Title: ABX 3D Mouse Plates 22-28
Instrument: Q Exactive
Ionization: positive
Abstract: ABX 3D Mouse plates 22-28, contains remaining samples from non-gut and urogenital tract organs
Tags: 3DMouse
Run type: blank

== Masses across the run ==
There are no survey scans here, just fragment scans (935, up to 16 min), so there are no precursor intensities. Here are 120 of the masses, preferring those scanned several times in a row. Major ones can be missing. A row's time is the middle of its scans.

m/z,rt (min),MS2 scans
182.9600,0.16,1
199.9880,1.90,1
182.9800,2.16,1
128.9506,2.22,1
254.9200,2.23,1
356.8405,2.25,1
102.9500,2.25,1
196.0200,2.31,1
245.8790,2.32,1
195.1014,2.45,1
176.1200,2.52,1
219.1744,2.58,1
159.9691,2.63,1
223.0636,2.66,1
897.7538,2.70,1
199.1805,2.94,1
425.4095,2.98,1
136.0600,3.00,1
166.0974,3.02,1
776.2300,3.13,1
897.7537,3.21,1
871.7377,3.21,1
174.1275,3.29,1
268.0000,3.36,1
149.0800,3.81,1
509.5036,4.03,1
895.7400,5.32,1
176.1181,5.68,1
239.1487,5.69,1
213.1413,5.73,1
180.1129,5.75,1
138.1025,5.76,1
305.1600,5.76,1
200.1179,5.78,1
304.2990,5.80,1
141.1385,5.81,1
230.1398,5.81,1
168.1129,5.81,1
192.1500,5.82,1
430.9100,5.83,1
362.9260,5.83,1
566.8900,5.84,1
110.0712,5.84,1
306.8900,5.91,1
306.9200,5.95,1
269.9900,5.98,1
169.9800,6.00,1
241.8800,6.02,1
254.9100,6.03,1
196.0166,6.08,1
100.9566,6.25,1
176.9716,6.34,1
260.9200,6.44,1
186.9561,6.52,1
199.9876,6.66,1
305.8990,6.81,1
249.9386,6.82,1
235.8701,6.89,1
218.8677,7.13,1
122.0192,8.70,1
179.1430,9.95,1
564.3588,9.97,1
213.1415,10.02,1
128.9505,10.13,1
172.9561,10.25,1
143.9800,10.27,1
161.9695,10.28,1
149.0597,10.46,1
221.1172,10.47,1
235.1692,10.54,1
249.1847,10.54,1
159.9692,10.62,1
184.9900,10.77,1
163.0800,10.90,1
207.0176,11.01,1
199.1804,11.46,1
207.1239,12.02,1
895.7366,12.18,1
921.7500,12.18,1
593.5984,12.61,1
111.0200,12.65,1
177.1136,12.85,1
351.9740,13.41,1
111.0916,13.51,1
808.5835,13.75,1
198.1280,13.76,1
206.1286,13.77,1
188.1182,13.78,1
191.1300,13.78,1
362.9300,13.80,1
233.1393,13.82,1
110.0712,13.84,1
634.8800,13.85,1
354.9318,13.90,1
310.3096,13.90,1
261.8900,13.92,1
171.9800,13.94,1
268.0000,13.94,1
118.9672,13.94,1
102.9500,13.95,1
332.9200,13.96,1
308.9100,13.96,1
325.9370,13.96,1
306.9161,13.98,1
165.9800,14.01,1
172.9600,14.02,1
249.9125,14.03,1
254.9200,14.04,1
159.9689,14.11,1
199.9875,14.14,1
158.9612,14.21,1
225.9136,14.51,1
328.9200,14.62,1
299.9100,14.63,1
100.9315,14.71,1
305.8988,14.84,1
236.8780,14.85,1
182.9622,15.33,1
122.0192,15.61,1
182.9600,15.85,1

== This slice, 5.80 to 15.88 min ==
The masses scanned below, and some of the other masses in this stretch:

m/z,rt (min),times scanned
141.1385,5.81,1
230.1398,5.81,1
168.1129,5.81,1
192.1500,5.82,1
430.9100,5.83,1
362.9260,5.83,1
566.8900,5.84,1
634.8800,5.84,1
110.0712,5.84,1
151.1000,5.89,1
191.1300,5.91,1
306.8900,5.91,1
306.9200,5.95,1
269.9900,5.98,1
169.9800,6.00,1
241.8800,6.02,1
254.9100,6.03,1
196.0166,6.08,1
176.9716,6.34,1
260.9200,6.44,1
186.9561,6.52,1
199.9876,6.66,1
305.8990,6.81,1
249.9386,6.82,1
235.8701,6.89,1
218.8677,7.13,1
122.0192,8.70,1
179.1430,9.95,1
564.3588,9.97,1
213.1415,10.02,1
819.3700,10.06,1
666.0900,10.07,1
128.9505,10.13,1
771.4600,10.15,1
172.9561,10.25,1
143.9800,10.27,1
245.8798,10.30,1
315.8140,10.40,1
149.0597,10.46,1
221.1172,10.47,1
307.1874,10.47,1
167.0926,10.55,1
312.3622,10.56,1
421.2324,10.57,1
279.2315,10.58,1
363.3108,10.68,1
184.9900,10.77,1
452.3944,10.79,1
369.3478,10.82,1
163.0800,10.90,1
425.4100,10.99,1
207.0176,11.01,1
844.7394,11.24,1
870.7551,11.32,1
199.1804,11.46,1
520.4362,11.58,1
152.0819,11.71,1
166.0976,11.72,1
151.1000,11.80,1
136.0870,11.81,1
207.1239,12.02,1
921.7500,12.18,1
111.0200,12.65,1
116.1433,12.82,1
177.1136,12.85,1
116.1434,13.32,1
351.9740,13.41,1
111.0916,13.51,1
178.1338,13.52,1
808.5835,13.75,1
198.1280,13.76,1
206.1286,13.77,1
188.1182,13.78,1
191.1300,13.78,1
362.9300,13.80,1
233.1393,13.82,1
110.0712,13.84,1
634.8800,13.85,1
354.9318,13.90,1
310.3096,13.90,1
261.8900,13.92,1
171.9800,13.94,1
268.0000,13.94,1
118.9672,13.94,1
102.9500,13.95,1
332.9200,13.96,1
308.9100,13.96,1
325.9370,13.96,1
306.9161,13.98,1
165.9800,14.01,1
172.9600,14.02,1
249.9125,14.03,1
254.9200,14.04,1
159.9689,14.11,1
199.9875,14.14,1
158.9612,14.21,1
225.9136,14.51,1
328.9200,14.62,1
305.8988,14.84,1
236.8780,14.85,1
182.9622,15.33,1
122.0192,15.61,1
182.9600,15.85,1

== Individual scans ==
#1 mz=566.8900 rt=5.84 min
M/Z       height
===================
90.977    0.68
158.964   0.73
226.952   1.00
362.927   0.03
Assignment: Likely salt cluster ion.

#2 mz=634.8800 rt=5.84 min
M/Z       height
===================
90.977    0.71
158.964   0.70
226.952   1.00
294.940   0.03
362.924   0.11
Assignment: Likely salt cluster ion.

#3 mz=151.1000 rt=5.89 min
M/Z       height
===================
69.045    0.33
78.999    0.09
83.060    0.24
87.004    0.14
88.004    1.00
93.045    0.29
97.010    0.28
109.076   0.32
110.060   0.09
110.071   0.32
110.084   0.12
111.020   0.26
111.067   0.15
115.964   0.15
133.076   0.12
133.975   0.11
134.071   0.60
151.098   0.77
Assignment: Tentative composition C7H11N4+.

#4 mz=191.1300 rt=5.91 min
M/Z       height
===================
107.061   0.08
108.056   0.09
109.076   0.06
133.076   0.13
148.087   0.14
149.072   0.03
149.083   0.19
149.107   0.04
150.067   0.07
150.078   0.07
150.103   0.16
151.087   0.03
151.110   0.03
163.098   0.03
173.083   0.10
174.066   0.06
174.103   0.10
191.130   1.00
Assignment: Fragment formulas: 150.103 C8H12N3+, 149.083 C7H9N4+. Ion formula C10H15N4+; adduct and structure open.

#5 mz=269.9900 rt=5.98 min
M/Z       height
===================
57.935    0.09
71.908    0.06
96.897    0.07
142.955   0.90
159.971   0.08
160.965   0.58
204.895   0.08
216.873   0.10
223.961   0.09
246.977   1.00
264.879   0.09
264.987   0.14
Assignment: Likely inorganic or metal-containing ion.

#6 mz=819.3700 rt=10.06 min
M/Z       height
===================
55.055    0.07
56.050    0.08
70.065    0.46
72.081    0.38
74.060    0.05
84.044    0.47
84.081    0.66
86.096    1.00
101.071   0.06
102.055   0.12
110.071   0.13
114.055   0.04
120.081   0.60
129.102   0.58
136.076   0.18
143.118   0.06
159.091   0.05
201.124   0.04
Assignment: Unassigned.

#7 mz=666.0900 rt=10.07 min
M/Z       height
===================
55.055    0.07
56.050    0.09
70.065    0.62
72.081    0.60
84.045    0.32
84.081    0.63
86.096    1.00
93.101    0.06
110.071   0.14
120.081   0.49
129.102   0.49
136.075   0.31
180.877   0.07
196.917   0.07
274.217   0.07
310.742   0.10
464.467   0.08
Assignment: Formula candidates: C19H30N3O19P2+, score 0.12.

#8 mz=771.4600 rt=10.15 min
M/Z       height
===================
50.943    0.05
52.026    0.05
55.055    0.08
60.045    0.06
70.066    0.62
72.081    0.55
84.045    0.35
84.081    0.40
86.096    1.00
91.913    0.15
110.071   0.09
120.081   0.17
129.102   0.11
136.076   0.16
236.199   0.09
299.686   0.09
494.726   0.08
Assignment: Unknown.

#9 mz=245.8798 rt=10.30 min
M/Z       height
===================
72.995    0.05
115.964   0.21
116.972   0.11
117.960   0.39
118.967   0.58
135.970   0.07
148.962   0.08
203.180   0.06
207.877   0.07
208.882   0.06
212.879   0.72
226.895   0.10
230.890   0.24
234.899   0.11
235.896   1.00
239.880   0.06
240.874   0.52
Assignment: Likely inorganic or metal-containing ion.

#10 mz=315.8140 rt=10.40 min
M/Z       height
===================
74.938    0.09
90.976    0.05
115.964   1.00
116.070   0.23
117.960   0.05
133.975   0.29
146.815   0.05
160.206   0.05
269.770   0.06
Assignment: Likely inorganic or metal-containing ion.

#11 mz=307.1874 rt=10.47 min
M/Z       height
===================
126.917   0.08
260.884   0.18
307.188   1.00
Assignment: Tentative composition C16H28NaO4+. This ion alone may not settle the call.

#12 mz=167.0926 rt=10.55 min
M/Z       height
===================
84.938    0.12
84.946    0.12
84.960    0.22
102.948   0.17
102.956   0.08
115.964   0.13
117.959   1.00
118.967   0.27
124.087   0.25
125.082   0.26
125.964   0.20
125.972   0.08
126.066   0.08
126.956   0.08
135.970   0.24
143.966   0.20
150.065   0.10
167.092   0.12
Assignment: Tentative composition C7H11N4O+. The call may need more than this one scan. Much of the strong signal is not assigned to this ion.

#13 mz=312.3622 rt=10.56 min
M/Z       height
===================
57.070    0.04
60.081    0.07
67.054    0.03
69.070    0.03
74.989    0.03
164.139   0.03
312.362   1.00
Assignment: Ion formula C21H46N+; adduct and structure open. Class: Organonitrogen compounds.

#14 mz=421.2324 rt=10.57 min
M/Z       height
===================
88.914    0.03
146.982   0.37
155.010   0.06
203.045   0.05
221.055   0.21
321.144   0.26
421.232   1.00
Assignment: Ion C18H39NaO7P+, likely [M+Na]+ of C18H39O7P; structure open. Class: Organic phosphoric acids and derivatives.

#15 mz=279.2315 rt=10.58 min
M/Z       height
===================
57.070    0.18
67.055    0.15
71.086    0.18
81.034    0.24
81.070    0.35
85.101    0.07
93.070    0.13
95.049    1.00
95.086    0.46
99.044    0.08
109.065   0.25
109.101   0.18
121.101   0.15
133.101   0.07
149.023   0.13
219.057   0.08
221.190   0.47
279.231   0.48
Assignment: Ion formula C18H31O2+; adduct and structure open.

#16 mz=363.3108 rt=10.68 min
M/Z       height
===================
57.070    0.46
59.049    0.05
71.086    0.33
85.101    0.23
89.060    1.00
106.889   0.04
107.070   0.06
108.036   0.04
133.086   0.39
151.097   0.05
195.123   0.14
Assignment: Fragments: 195.123 C8H19O5+, 151.097 C6H15O4+, 107.070 C4H11O3+, 85.101 C6H13+, 71.086 C5H11+, 57.070 C4H9+. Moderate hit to 3,6,9,12-Tetraoxatetracosan-1-ol, CCCCCCCCCCCCOCCOCCOCCOCCO; C20H42O5 as [M+H]+. The formula is firmer than the structure. The spectrum does not place double bonds or branches.

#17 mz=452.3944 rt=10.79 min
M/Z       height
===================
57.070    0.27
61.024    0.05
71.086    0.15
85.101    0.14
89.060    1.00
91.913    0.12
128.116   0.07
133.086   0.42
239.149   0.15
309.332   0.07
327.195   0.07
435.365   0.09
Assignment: Ion C24H54NO6+, likely [M+NH4]+ of C24H50O6; structure open. Class: Organooxygen compounds.
Chance of each structure for C24H50O6 [M+NH4]+: CCCCCCCCCCCCCCOCCOCCOCCOCCOCCO 54%; not listed 46%

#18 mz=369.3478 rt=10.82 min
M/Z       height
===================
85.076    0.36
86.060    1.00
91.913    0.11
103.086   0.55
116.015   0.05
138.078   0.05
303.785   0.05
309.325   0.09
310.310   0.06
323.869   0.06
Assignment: Ion C22H45N2O2+, likely [M+H]+ of C22H44N2O2; structure open.
Chance of each structure for C22H44N2O2 [M+H]+: CCCCCCCCCCCCCCCCCC(=O)NCCNC(C)=O (in silico) 17%; not listed 83%

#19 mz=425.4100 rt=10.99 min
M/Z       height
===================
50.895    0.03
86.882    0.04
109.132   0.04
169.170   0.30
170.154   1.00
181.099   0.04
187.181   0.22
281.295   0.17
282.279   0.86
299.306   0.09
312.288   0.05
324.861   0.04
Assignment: Ion C26H53N2O2+, likely [M+H]+ of C26H52N2O2; structure open.
Chance of each structure for C26H52N2O2 [M+H]+: CCCCCCCCCCCCCCCC(=O)NCCNC(=O)CCCCCCC (in silico) 20%; not listed 80%

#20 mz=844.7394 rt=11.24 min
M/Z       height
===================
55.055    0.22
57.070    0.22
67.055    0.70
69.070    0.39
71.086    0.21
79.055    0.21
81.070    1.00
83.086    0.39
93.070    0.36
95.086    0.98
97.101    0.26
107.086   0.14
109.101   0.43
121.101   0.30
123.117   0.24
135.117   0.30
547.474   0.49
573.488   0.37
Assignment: Assigned product ions: 547.474 C35H63O4+, 95.086 C7H11+, 81.070 C6H9+, 67.055 C5H7+. Lipid: TG 50:4 (C53H94O6, [M+NH4]+). Sum composition; the individual chains are not resolved.

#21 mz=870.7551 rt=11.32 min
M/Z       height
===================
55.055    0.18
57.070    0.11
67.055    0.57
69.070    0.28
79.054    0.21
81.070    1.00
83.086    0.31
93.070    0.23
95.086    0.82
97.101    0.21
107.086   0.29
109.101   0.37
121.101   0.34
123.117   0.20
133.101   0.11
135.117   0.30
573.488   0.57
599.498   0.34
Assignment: Peaks explained: 95.086 C7H11+, 81.070 C6H9+, 67.055 C5H7+. Ion C55H100NO6+, likely [M+NH4]+ of C55H96O6; structure open. Class: Glycerolipids.

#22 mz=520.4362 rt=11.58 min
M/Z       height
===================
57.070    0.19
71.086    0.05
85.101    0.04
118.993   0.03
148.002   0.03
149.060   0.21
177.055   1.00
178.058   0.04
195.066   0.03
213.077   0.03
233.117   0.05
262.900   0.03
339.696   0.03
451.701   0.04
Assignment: Ion C32H58NO4+, likely [M+NH4]+ of C32H54O4; structure open.

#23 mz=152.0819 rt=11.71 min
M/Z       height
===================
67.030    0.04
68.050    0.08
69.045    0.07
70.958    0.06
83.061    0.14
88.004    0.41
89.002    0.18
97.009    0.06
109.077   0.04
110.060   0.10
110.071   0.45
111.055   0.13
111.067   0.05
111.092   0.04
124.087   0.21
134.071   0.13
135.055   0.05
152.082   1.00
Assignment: Fragment formulas: 134.071 C7H8N3+, 124.087 C6H10N3+, 110.071 C5H8N3+, 83.061 C4H7N2+. Ion formula C7H10N3O+; adduct and structure open.

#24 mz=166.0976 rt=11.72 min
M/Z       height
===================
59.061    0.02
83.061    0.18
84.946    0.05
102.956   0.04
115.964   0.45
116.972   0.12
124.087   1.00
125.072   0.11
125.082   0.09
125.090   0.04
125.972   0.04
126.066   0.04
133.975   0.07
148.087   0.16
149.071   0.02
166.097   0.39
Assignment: Ion C8H12N3O+, likely [M+H]+ of C8H11N3O; structure open.

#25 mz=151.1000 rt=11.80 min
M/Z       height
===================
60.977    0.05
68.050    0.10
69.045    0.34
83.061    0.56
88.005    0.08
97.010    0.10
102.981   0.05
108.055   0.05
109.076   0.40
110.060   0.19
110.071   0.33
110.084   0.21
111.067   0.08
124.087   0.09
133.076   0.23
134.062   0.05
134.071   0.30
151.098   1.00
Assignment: Ion formula C7H11N4+; adduct and structure open.

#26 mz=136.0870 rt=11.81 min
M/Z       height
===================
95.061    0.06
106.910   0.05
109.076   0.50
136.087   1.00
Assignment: Ion C7H10N3+, likely [M+H]+ of C7H9N3; structure open.
Chance of each structure for C7H9N3 [M+H]+: 6,7-dihydro-5H-cyclopenta[d]pyrimidin-4-amine, Nc1ncnc2c1CCC2 28%; 4-methyl-6,7-dihydro-5H-pyrrolo[2,3-d]pyrimidine, Cc1ncnc2c1CCN2 3%; not listed 69%

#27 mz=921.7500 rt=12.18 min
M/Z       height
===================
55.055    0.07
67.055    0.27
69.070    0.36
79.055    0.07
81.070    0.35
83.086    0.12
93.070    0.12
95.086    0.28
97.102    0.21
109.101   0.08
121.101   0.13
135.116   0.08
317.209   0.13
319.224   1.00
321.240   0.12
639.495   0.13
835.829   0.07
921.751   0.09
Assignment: Fragments: 319.224 C18H32NaO3+, 97.102 C7H13+, 95.086 C7H11+, 81.070 C6H9+, 69.070 C5H9+, 67.055 C5H7+. Tentative composition C57H102NaO7+.

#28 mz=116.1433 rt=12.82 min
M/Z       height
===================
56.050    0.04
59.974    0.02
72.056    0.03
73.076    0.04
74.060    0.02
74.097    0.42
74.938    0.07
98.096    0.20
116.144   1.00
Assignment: Ion C7H18N+, likely [M+H]+ of C7H17N; structure open. Class: Organonitrogen compounds.

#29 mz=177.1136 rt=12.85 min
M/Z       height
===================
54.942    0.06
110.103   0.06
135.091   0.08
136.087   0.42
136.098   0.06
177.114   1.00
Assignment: Assigned product ions: 136.087 C7H10N3+, 135.091 C8H11N2+. Ion formula C9H13N4+; adduct and structure open.

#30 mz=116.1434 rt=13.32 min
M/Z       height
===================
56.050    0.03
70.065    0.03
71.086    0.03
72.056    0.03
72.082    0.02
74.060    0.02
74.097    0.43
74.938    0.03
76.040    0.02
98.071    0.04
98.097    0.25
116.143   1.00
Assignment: Ion C7H18N+, likely [M+H]+ of C7H17N; structure open. Class: Organonitrogen compounds.

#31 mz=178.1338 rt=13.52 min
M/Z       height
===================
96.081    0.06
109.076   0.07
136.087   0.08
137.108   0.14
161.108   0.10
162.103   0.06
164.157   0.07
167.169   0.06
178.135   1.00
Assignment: Ion formula C10H16N3+; adduct and structure open.

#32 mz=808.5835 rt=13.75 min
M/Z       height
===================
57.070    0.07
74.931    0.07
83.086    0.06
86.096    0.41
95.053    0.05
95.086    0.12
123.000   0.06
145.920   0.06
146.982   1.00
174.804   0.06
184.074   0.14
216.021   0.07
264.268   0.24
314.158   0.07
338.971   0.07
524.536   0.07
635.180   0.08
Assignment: Ion C44H84NNaO8P+, likely [M+Na]+ of C44H84NO8P; structure open. Class: Glycerophospholipids.

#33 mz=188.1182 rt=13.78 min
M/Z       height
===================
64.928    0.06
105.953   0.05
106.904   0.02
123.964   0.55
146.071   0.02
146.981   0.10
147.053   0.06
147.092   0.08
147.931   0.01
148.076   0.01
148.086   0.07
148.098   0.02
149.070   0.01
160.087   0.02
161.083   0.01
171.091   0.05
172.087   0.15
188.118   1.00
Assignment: Tentative composition C11H14N3+. This ion alone may not settle the call.

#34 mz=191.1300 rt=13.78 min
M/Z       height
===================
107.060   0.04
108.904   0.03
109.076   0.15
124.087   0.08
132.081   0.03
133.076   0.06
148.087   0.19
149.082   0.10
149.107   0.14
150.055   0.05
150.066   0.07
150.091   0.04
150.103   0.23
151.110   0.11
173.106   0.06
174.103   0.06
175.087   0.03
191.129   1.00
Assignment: Peaks explained: 150.103 C8H12N3+, 149.107 C9H13N2+, 148.087 C8H10N3+, 109.076 C6H9N2+. Ion formula C10H15N4+; adduct and structure open.

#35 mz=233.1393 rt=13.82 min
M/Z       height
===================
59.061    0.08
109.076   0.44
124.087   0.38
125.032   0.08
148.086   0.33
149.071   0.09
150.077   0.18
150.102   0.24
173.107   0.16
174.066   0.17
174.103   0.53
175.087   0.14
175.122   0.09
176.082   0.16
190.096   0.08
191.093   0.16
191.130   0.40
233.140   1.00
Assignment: Tentative composition C12H17N4O+.

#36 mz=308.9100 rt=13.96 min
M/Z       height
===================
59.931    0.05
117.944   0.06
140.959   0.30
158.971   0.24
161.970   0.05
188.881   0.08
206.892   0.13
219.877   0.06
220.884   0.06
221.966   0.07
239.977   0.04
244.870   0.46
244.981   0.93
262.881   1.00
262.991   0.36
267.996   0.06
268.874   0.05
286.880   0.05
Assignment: Likely inorganic or metal-containing ion.

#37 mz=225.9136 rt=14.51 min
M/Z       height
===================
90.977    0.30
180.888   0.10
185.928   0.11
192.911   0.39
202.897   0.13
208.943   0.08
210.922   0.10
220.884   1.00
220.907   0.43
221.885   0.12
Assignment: Likely inorganic or metal-containing ion.

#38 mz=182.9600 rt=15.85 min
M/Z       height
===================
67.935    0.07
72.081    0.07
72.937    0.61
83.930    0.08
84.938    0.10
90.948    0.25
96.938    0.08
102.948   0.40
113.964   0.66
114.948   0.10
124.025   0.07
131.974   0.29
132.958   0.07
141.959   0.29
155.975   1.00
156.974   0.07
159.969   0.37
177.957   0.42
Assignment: Likely inorganic or metal-containing ion.

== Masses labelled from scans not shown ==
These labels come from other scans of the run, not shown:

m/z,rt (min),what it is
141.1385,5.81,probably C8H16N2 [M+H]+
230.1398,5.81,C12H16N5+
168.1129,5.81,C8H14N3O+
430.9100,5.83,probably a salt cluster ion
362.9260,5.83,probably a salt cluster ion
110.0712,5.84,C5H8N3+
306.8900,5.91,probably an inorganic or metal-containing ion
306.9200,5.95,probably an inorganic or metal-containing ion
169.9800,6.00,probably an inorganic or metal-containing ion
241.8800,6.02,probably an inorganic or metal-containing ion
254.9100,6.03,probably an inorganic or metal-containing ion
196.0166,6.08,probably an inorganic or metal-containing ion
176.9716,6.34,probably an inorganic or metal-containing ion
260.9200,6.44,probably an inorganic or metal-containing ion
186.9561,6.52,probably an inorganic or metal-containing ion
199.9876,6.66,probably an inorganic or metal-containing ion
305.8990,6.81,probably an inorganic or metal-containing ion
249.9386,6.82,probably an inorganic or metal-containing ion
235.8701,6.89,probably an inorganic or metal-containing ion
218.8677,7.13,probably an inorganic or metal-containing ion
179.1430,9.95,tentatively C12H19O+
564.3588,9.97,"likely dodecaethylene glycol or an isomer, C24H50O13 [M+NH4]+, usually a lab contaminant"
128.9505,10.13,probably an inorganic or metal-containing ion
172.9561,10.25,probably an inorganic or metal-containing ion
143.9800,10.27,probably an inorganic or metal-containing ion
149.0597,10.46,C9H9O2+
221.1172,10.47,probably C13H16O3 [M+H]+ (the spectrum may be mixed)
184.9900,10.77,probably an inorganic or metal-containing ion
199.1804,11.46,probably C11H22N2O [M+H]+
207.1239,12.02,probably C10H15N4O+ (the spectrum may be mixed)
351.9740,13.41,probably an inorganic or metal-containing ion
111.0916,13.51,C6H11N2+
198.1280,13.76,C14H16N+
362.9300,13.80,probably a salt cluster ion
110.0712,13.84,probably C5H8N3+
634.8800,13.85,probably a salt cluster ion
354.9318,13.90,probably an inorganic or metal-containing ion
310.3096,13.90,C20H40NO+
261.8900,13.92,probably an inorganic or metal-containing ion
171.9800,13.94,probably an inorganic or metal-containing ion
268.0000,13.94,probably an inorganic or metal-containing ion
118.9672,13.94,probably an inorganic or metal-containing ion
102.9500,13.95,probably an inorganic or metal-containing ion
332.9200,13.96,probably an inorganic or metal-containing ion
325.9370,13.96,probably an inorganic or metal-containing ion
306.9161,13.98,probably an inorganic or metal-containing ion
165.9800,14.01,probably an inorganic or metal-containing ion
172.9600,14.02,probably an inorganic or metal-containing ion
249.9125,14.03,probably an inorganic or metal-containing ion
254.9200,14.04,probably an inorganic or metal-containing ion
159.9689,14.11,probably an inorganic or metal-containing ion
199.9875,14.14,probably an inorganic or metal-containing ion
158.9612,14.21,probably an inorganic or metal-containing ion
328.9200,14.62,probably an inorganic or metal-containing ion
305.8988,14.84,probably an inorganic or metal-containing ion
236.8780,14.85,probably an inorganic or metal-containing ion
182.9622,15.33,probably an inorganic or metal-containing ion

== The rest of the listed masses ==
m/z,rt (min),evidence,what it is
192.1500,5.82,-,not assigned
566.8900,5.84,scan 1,probably a salt cluster ion
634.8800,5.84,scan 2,probably a salt cluster ion
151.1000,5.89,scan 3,tentatively C7H11N4+
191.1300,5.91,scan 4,C10H15N4+
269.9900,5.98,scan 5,probably an inorganic or metal-containing ion
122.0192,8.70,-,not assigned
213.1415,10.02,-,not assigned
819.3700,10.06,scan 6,not assigned
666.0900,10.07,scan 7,not assigned
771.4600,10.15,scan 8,not assigned
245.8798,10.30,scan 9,probably an inorganic or metal-containing ion
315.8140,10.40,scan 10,probably an inorganic or metal-containing ion
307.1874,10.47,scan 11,tentatively C16H28NaO4+
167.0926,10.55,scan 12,tentatively C7H11N4O+ (the spectrum may be mixed)
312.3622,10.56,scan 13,C21H46N+
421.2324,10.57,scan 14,probably C18H39O7P [M+Na]+
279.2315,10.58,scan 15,C18H31O2+
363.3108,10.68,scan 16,"tentatively 3,6,9,12-Tetraoxatetracosan-1-ol or an isomer, C20H42O5 [M+H]+, usually a lab contaminant"
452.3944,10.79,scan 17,probably C24H50O6 [M+NH4]+
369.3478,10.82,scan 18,probably C22H44N2O2 [M+H]+
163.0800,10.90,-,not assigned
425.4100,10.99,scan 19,probably C26H52N2O2 [M+H]+
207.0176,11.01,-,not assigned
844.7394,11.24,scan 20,"TG 50:4, C53H94O6 [M+NH4]+"
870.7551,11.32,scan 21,probably C55H96O6 [M+NH4]+
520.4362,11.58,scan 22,probably C32H54O4 [M+NH4]+
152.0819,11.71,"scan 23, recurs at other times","C7H10N3O+ (perhaps background, or a peak's tail)"
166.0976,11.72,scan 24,probably C8H11N3O [M+H]+
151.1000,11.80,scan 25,C7H11N4+
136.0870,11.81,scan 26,probably C7H9N3 [M+H]+
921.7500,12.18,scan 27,tentatively C57H102NaO7+
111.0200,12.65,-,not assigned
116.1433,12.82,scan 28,probably C7H17N [M+H]+
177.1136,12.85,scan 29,C9H13N4+
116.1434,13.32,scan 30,probably C7H17N [M+H]+
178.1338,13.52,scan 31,C10H16N3+
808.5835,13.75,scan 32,probably C44H84NO8P [M+Na]+
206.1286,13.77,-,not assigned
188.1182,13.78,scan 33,tentatively C11H14N3+
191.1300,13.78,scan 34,C10H15N4+
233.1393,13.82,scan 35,tentatively C12H17N4O+
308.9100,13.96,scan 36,probably an inorganic or metal-containing ion
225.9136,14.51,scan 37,probably an inorganic or metal-containing ion
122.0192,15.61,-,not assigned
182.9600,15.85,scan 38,probably an inorganic or metal-containing ion